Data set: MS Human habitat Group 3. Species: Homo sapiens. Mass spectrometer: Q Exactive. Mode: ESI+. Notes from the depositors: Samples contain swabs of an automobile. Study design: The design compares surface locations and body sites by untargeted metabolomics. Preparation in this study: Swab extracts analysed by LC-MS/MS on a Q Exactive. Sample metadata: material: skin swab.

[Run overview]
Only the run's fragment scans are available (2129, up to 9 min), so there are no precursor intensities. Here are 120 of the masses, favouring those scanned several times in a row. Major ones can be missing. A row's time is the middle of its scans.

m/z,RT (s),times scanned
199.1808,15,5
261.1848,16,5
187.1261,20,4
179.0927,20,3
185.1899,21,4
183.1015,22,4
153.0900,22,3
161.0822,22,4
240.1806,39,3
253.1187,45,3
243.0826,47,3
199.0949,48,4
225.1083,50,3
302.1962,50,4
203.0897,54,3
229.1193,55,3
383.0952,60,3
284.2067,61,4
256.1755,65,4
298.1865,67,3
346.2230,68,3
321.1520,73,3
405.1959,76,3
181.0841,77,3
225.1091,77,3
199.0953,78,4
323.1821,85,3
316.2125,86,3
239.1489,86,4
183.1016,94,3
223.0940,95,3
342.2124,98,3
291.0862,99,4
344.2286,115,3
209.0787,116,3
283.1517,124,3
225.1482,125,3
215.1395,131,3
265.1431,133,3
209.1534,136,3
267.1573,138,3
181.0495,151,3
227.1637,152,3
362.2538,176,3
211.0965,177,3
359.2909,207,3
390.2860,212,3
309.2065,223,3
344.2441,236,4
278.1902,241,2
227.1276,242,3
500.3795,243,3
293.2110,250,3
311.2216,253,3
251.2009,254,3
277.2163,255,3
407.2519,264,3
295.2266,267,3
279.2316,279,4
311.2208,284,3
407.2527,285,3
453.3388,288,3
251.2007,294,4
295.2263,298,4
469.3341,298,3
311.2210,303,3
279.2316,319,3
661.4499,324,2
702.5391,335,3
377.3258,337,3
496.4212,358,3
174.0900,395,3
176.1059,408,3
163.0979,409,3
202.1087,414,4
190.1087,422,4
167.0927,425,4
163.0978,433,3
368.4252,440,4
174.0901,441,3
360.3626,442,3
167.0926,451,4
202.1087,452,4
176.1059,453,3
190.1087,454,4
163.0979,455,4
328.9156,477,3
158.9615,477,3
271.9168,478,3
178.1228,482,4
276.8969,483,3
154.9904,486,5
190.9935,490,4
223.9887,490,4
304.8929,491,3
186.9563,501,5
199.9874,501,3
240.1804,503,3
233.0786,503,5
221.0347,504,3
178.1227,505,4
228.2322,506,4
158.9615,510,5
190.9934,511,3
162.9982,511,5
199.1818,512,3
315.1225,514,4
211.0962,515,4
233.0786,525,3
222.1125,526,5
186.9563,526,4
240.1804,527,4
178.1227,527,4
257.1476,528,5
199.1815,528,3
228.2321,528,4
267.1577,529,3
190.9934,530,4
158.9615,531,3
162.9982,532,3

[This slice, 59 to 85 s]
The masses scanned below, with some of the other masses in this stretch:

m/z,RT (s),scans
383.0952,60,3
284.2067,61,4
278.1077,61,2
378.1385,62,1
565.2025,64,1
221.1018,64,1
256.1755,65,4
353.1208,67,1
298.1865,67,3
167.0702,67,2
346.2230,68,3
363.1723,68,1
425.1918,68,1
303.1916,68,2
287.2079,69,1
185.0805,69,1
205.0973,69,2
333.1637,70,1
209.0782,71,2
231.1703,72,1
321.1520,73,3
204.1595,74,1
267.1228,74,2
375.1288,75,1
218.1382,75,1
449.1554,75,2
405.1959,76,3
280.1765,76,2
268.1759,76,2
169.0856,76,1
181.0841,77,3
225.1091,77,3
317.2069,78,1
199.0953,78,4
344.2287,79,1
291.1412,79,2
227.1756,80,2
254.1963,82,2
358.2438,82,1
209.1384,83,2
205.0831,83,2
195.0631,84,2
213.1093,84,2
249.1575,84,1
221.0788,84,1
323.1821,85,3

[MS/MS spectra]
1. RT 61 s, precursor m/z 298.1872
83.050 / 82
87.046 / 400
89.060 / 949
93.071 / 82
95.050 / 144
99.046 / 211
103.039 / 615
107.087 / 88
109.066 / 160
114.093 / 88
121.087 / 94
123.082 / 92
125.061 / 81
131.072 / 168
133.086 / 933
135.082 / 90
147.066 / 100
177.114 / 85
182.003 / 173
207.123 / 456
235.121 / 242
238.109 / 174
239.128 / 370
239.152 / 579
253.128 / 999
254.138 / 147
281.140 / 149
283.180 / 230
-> C12H28NO7+; most likely C12H24O7 as [M+NH4]+. No structure assigned. This scan alone may not settle the call.
Possible structures for C12H24O7 [M+NH4]+ (probability):
- 0.39 CCOC(=O)COCCOCCOCCOCCO
- 0.61 something else
Fragment ions:
- 83.050: C5H7O+
- 89.060: C4H9O2+
- 93.071: C7H9+
- 95.050: C6H7O+
- 103.039: C4H7O3+
- 107.087: C8H11+
- 121.087: C5H13O3+
- 125.061: C7H9O2+
- 135.082: C9H11O+
- 207.123: C9H19O5+ (loss of C3H9NO2)
- 253.128: C10H21O7+ (loss of C2H7N)

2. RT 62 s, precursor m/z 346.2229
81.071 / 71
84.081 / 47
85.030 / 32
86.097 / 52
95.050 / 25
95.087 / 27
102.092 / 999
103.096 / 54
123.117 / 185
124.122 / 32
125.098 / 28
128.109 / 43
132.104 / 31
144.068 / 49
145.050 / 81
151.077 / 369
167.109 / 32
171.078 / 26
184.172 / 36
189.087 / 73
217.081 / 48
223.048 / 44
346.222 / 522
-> C17H32NO6+; most likely C17H31NO6 as [M+H]+. No structure assigned. This scan alone may not settle the call.
Possible structures for C17H31NO6 [M+H]+ (probability):
- 0.14 CC1(C)CC(OC(=O)CCC(=O)OCCO)CC(C)(C)N1CCO (in silico)
- 0.05 CC1(C)CC(OCCOC(=O)CCC(=O)O)CC(C)(C)N1CCO (in silico)
- 0.81 something else
Fragment ions:
- 84.081: C5H10N+
- 86.097: C5H12N+
- 102.092: C5H12NO+
- 123.117: C9H15+
- 145.050: C6H9O4+
- 346.222: precursor

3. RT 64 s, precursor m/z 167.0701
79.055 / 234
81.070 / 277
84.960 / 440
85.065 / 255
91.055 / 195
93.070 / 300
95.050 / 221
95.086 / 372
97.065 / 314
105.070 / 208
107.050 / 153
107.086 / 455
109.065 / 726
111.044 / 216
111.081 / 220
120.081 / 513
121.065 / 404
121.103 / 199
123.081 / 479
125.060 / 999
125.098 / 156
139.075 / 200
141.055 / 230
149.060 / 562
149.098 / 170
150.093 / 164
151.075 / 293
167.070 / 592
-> The ion is best explained as C9H11O3+.
Fragment ions:
- 79.055: C6H7+ (loss of C3H4O3)
- 81.070: C6H9+ (loss of C3H2O3)
- 85.065: C5H9O+ (loss of C4H2O2)
- 91.055: C7H7+ (loss of C2H4O3)
- 93.070: C7H9+ (loss of C2H2O3)
- 95.050: C6H7O+ (loss of C3H4O2)
- 95.086: C7H11+ (loss of C2O3)
- 97.065: C6H9O+ (loss of C3H2O2)
- 105.070: C8H9+ (loss of CH2O3)
- 107.050: C7H7O+ (loss of C2H4O2)
- 109.065: C7H9O+ (loss of C2H2O2)
- 111.044: C6H7O2+ (loss of C3H4O)
- 111.081: C7H11O+ (loss of C2O2)
- 121.065: C8H9O+ (loss of CH2O2)
- 125.060: C7H9O2+ (loss of C2H2O)
- 139.075: C8H11O2+ (loss of CO)
- 141.055: C7H9O3+ (loss of C2H2)
- 149.060: C9H9O2+ (loss of H2O)
- 167.070: precursor

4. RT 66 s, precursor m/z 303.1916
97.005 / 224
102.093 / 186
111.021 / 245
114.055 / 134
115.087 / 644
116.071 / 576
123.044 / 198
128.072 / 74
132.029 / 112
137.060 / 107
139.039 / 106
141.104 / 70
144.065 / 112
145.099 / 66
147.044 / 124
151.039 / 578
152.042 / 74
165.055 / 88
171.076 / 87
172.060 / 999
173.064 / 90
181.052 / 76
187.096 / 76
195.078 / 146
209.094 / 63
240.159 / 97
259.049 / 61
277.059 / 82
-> C14H27N2O5+; most likely C14H26N2O5 as [M+H]+. No structure assigned.
Possible structures for C14H26N2O5 [M+H]+ (probability):
- 0.29 9-[[(1S)-4-amino-1-carboxybutyl]amino]-9-oxononanoic acid, NCCCC(NC(=O)CCCCCCCC(=O)O)C(=O)O
- 0.71 something else
Fragment ions:
- 114.055: C5H8NO2+
- 115.087: C5H11N2O+
- 116.071: C5H10NO2+
- 123.044: C7H7O2+
- 132.029: C4H6NO4+
- 137.060: C8H9O2+
- 139.039: C7H7O3+
- 144.065: C6H10NO3+
- 147.044: C9H7O2+
- 151.039: C8H7O3+
- 165.055: C9H9O3+
- 171.076: C7H11N2O3+
- 172.060: C7H10NO4+
- 187.096: C9H15O4+
- 240.159: C13H22NO3+ (loss of CH5NO2)

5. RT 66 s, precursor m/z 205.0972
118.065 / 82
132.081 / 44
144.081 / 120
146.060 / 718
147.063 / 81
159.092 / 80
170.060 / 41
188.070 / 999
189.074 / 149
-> [M+H]+ of Tryptophan (C11H12N2O2); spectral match. NC(Cc1c[nH]c2ccccc12)C(=O)O The isomer O=C(O)CNCc1c[nH]c2ccccc12 fits about as well.
Fragment ions:
- 118.065: C8H8N+ (loss of C3H5NO2)
- 132.081: C9H10N+ (loss of C2H3NO2)
- 144.081: C10H10N+ (loss of CH3NO2)
- 146.060: C9H8NO+ (loss of C2H5NO)
- 159.092: C10H11N2+ (loss of CH2O2)
- 170.060: C11H8NO+ (loss of H2O + NH3)
- 188.070: C11H10NO2+ (loss of NH3)

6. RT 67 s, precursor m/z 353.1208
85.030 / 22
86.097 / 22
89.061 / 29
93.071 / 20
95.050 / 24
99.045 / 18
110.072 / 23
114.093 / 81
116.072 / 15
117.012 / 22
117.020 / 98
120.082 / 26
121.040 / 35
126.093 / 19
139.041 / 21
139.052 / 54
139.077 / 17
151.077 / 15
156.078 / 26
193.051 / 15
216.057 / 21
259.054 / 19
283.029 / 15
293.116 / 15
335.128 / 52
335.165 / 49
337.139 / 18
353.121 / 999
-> Small ions: 116.072 C5H10NO2+, 99.045 C5H7O2+, 95.050 C6H7O+.

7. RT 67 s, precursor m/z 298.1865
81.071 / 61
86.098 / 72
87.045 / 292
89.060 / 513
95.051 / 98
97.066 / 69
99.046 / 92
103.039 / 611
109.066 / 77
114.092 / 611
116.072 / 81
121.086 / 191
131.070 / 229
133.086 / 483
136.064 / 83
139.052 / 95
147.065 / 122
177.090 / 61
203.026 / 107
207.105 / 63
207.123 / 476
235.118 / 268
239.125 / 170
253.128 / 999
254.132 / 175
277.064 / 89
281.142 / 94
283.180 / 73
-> The ion is C12H28NO7+. This scan alone may not settle the call.
Fragment ions:
- 81.071: C6H9+
- 87.045: C4H7O2+
- 89.060: C4H9O2+
- 103.039: C4H7O3+
- 121.086: C5H13O3+
- 131.070: C6H11O3+
- 147.065: C6H11O4+
- 207.123: C9H19O5+ (loss of C3H9NO2)
- 235.118: C10H19O6+
- 253.128: C10H21O7+ (loss of C2H7N)

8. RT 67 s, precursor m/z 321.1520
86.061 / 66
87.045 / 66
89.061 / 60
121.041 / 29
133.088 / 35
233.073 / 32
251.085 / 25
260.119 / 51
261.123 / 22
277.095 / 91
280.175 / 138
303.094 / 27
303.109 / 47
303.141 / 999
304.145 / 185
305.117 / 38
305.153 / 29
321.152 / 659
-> Neutral losses: H2O to 303.141. Small ions: 87.045 C4H7O2+, 86.061 C4H8NO+. Formula candidates: C18H25O3S+ 0.09.

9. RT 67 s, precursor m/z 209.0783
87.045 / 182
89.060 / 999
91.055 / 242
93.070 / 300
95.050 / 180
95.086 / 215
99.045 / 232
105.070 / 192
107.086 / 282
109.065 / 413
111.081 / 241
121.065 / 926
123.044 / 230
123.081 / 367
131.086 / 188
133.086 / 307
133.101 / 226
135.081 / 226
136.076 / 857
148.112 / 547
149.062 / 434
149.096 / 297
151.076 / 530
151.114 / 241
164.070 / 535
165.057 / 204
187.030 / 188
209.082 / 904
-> Small ions: 111.081 C7H11O+, 109.065 C7H9O+, 107.086 C8H11+, 99.045 C5H7O2+, 95.086 C7H11+, 95.050 C6H7O+, 93.070 C7H9+, 89.060 C4H9O2+, 87.045 C4H7O2+.

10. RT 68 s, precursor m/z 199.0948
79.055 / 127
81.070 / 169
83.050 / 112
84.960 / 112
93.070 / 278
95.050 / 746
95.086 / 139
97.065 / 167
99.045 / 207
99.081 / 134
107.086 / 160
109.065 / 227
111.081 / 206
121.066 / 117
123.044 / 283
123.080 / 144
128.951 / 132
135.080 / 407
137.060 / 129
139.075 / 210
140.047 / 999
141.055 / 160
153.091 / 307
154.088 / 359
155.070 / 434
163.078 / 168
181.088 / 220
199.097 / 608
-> Small ions: 141.055 C7H9O3+, 111.081 C7H11O+, 107.086 C8H11+, 99.081 C6H11O+.

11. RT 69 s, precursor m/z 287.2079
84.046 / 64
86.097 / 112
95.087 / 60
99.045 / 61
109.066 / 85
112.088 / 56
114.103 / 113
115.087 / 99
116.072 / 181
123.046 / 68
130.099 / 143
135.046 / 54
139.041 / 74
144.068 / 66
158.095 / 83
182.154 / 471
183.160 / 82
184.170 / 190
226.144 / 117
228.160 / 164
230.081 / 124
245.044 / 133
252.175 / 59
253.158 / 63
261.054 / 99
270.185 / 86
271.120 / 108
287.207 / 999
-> Small ions: 115.087 C5H11N2O+, 114.103 C5H12N3+, 86.097 C5H12N+.

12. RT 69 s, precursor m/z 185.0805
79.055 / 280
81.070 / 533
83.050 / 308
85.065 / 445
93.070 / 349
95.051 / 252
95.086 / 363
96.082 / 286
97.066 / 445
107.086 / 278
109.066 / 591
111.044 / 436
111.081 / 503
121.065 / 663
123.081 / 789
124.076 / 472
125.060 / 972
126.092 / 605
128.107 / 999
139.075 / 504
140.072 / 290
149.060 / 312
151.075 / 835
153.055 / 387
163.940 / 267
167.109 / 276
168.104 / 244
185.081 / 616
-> C9H13O4+; most likely C9H12O4 as [M+H]+. No structure assigned.

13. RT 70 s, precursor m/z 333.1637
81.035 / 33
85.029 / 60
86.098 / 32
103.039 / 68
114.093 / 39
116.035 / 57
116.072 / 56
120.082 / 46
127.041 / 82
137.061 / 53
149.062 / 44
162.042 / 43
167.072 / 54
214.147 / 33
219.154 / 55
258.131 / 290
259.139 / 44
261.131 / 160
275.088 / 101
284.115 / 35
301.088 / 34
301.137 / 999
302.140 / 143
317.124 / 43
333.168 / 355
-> Small ions: 116.035 C4H6NO3+, 103.039 C4H7O3+, 85.029 C4H5O2+.

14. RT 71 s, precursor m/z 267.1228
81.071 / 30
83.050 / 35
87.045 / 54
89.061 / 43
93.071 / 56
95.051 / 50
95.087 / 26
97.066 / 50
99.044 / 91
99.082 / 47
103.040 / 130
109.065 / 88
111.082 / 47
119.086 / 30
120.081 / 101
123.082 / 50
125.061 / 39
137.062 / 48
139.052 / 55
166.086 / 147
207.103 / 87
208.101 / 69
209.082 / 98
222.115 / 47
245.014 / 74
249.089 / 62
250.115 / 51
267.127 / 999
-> Neutral losses: C2H4O2 to 207.103. Small ions: 125.061 C7H9O2+, 120.081 C8H10N+, 119.086 C9H11+, 109.065 C7H9O+, 103.040 C4H7O3+, 99.044 C5H7O2+, 81.071 C6H9+.

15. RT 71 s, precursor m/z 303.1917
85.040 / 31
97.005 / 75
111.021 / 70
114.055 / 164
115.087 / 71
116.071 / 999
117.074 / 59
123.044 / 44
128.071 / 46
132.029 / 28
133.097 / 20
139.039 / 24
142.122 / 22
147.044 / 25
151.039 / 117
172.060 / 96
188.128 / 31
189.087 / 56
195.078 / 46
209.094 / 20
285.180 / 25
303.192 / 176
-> C14H27N2O5+; most likely C14H26N2O5 as [M+H]+. No structure assigned. This scan alone may not settle the call.
Possible structures for C14H26N2O5 [M+H]+ (probability):
- 0.23 9-[[(1S)-4-amino-1-carboxybutyl]amino]-9-oxononanoic acid, NCCCC(NC(=O)CCCCCCCC(=O)O)C(=O)O
- 0.77 something else
Fragment ions:
- 114.055: C5H8NO2+
- 115.087: C5H11N2O+
- 116.071: C5H10NO2+
- 123.044: C7H7O2+
- 128.071: C6H10NO2+
- 151.039: C8H7O3+
- 172.060: C7H10NO4+
- 189.087: C7H13N2O4+
- 303.192: precursor

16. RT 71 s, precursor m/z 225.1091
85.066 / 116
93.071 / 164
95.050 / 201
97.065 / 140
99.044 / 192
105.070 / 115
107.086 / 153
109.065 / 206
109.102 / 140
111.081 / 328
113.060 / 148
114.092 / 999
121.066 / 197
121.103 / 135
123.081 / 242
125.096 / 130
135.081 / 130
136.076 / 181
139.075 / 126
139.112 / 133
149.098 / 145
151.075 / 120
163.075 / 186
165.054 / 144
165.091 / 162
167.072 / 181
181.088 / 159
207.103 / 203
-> Small ions: 125.096 C8H13O+, 113.060 C6H9O2+, 111.081 C7H11O+, 109.102 C8H13+, 99.044 C5H7O2+, 97.065 C6H9O+. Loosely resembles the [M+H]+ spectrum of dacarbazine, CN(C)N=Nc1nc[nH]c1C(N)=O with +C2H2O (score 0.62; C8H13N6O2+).

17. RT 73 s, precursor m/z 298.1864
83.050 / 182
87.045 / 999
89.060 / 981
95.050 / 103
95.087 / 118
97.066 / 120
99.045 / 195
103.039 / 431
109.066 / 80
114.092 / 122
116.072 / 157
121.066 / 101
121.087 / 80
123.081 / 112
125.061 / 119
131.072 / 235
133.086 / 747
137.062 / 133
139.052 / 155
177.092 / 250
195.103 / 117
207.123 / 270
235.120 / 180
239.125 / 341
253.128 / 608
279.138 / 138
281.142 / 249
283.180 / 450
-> C12H28NO7+; most likely C12H24O7 as [M+NH4]+. No structure assigned.
Fragment ions:
- 87.045: C4H7O2+
- 89.060: C4H9O2+
- 95.050: C6H7O+
- 95.087: C7H11+
- 97.066: C6H9O+
- 103.039: C4H7O3+
- 109.066: C7H9O+
- 121.066: C8H9O+
- 125.061: C7H9O2+
- 195.103: C11H15O3+
- 207.123: C9H19O5+ (loss of C3H9NO2)
- 253.128: C10H21O7+ (loss of C2H7N)

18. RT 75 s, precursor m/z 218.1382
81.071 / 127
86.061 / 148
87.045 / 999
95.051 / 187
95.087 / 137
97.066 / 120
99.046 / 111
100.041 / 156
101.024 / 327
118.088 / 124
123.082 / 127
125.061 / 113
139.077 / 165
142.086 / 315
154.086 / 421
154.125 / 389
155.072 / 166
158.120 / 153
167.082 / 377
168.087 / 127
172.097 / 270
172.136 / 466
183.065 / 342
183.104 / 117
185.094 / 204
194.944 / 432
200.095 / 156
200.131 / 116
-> The ion is C10H20NO4+.

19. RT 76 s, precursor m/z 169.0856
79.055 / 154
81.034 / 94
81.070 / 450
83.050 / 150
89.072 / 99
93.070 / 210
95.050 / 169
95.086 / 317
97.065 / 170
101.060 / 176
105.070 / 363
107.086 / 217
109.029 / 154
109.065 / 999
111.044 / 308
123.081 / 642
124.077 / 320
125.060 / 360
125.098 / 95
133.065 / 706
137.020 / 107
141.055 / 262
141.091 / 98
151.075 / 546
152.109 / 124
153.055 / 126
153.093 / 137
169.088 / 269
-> The ion is C9H13O3+.
Fragment ions:
- 79.055: C6H7+ (loss of C3H6O3)
- 81.034: C5H5O+ (loss of C4H8O2)
- 81.070: C6H9+ (loss of C3H4O3)
- 83.050: C5H7O+ (loss of C4H6O2)
- 93.070: C7H9+ (loss of C2H4O3)
- 95.050: C6H7O+ (loss of C3H6O2)
- 95.086: C7H11+ (loss of C2H2O3)
- 97.065: C6H9O+ (loss of C3H4O2)
- 101.060: C5H9O2+ (loss of C4H4O)
- 105.070: C8H9+ (loss of CH2O2 + H2O)
- 107.086: C8H11+ (loss of CH2O3)
- 109.029: C6H5O2+ (loss of C3H8O)
- 109.065: C7H9O+ (loss of C2H4O2)
- 111.044: C6H7O2+ (loss of C3H6O)
- 125.060: C7H9O2+ (loss of C2H4O)
- 133.065: C9H9O+ (loss of 2 H2O)
- 141.055: C7H9O3+ (loss of C2H4)
- 141.091: C8H13O2+ (loss of CO)
- 151.075: C9H11O2+ (loss of H2O)
- 153.055: C8H9O3+ (loss of CH4)
- 169.088: precursor

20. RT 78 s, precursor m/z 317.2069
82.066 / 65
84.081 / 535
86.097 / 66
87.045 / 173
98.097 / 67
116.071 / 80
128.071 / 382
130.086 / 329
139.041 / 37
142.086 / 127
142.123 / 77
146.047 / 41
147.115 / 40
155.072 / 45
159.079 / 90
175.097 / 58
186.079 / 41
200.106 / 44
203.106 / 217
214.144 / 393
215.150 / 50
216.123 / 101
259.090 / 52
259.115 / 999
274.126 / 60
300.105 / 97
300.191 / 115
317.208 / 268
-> Small ions: 142.123 C8H16NO+, 116.071 C5H10NO2+, 98.097 C6H12N+, 87.045 C4H7O2+, 86.097 C5H12N+, 84.081 C5H10N+, 82.066 C5H8N+.

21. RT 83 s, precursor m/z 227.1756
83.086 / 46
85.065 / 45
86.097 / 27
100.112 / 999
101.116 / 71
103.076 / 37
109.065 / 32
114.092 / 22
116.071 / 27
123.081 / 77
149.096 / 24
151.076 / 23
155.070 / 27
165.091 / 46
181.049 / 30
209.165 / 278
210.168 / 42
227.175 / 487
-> The ion is C12H23N2O2+.
Fragment ions:
- 83.086: C6H11+
- 85.065: C5H9O+
- 100.112: C6H14N+
- 209.165: C12H21N2O+ (loss of H2O)
- 227.175: precursor

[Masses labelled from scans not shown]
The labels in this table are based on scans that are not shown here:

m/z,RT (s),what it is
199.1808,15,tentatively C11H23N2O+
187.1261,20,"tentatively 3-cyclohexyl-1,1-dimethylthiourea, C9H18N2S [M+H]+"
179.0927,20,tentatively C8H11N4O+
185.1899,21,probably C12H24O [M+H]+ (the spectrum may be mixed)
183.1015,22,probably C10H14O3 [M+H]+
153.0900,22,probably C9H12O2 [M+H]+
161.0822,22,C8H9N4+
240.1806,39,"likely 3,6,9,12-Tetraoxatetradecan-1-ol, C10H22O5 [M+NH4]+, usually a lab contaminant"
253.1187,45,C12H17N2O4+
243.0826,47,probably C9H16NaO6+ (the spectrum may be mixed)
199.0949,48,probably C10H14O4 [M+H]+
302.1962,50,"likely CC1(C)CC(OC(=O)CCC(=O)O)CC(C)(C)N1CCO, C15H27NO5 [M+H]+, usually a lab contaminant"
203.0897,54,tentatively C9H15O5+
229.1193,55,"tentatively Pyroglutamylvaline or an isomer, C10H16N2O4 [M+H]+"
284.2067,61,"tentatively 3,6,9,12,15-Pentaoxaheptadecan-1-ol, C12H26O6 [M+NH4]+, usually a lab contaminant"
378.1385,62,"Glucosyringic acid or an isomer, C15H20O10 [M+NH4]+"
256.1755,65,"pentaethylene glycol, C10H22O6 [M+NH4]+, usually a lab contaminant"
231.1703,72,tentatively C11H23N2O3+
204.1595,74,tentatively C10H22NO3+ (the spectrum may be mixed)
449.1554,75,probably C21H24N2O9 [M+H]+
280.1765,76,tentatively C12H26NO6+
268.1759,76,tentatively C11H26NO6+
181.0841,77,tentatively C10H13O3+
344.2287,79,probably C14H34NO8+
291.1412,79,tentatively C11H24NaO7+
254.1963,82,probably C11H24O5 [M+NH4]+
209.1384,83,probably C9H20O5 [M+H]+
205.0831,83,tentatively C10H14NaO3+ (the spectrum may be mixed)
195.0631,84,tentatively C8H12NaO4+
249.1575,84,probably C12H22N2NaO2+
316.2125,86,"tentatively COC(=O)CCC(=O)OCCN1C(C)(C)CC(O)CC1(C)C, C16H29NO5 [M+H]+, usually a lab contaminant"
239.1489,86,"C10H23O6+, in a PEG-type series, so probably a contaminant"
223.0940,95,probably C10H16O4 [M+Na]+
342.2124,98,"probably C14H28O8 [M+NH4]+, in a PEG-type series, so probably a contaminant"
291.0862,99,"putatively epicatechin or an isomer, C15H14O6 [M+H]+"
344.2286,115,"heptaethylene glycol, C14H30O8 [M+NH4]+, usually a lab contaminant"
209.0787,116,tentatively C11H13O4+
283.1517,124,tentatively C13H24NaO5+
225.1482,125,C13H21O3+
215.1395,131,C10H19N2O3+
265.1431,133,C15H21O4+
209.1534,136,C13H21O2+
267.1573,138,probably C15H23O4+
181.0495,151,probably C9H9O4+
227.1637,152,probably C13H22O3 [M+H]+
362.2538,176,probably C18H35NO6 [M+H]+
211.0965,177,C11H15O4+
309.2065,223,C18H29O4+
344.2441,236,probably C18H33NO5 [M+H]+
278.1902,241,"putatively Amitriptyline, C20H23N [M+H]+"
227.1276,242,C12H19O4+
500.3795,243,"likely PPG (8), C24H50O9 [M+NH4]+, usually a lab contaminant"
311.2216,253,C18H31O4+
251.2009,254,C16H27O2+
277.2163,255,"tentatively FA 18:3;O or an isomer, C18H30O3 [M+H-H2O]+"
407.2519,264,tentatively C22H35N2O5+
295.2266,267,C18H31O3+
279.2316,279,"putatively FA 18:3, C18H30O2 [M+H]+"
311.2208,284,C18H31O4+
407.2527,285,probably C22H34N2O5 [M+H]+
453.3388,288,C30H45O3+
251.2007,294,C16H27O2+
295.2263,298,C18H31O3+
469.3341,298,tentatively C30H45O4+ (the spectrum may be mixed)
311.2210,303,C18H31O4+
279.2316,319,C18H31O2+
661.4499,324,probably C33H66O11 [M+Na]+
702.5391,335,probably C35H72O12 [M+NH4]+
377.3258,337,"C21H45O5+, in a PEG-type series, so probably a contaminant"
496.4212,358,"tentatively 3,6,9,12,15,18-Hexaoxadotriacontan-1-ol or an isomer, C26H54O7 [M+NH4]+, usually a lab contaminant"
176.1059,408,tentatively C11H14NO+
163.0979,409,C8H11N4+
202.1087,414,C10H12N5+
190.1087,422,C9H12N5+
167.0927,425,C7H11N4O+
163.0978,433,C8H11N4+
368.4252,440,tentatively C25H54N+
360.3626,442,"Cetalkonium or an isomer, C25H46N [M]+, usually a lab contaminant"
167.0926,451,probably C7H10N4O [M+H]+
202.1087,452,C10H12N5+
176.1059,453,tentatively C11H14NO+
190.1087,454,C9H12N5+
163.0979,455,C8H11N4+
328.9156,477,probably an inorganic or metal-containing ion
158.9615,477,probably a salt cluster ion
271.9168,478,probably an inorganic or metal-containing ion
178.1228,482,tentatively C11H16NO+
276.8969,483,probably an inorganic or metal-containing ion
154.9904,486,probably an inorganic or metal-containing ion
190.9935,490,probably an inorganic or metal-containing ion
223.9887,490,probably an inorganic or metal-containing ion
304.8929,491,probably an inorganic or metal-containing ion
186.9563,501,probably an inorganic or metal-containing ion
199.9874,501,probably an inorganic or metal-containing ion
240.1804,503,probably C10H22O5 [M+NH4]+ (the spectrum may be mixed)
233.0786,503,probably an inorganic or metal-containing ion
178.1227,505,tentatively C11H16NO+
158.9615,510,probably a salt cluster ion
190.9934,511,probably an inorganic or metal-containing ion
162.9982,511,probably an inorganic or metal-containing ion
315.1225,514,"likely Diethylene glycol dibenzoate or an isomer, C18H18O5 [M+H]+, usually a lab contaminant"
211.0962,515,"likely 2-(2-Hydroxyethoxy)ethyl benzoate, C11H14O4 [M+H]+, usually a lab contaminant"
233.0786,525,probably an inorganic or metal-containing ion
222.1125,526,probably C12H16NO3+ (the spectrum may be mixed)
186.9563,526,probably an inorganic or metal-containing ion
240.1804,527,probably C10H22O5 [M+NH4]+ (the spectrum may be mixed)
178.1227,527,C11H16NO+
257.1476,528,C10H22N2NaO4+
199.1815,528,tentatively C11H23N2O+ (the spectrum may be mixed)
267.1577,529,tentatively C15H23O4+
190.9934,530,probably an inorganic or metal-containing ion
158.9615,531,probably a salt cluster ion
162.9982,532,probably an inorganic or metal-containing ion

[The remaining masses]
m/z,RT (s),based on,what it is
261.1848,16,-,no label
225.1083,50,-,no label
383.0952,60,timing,probably [M+Na]+ of the molecule that gives 378.1385 (Glucosyringic acid or an isomer)
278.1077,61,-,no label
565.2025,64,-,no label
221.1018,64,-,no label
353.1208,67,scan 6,no label
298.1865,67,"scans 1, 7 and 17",probably C12H24O7 [M+NH4]+
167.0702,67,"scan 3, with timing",probably [M+H-H2O]+ of the molecule that gives 185.0805 (C9H12O4)
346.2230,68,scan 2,probably C17H31NO6 [M+H]+
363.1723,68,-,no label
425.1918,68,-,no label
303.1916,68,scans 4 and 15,probably C14H26N2O5 [M+H]+
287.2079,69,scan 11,no label
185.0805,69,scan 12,probably C9H12O4 [M+H]+
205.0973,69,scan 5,"putatively Tryptophan or an isomer, C11H12N2O2 [M+H]+"
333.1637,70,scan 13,no label
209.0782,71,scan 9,no label
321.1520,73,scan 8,no label
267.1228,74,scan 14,no label
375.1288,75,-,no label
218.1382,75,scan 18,probably C10H20NO4+
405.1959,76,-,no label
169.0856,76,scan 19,C9H13O3+
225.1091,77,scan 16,no label
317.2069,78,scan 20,no label
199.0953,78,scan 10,no label
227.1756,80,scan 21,C12H23N2O2+
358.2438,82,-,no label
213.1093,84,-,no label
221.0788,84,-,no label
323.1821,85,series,"probably an ethoxylated polymer, one of a series with steps of C2H4O"
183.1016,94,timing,probably [M+H-H2O]+ of the molecule that gives 223.0940 (C10H16O4)
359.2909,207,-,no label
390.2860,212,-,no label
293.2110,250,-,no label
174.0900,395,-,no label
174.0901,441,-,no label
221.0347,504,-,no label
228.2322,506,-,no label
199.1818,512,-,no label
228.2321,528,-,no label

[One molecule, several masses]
- At 62 s, 2 masses probably come from one molecule, Glucosyringic acid or an isomer (C15H20O10): 378.1385 [M+NH4]+ and 383.0952 [M+Na]+.
- At 69 s, 2 masses probably come from one molecule, C9H12O4: 185.0805 [M+H]+ and 167.0702 [M+H-H2O]+.
- At 95 s, 2 masses probably come from one molecule, C10H16O4: 223.0940 [M+Na]+ and 183.1016 [M+H-H2O]+.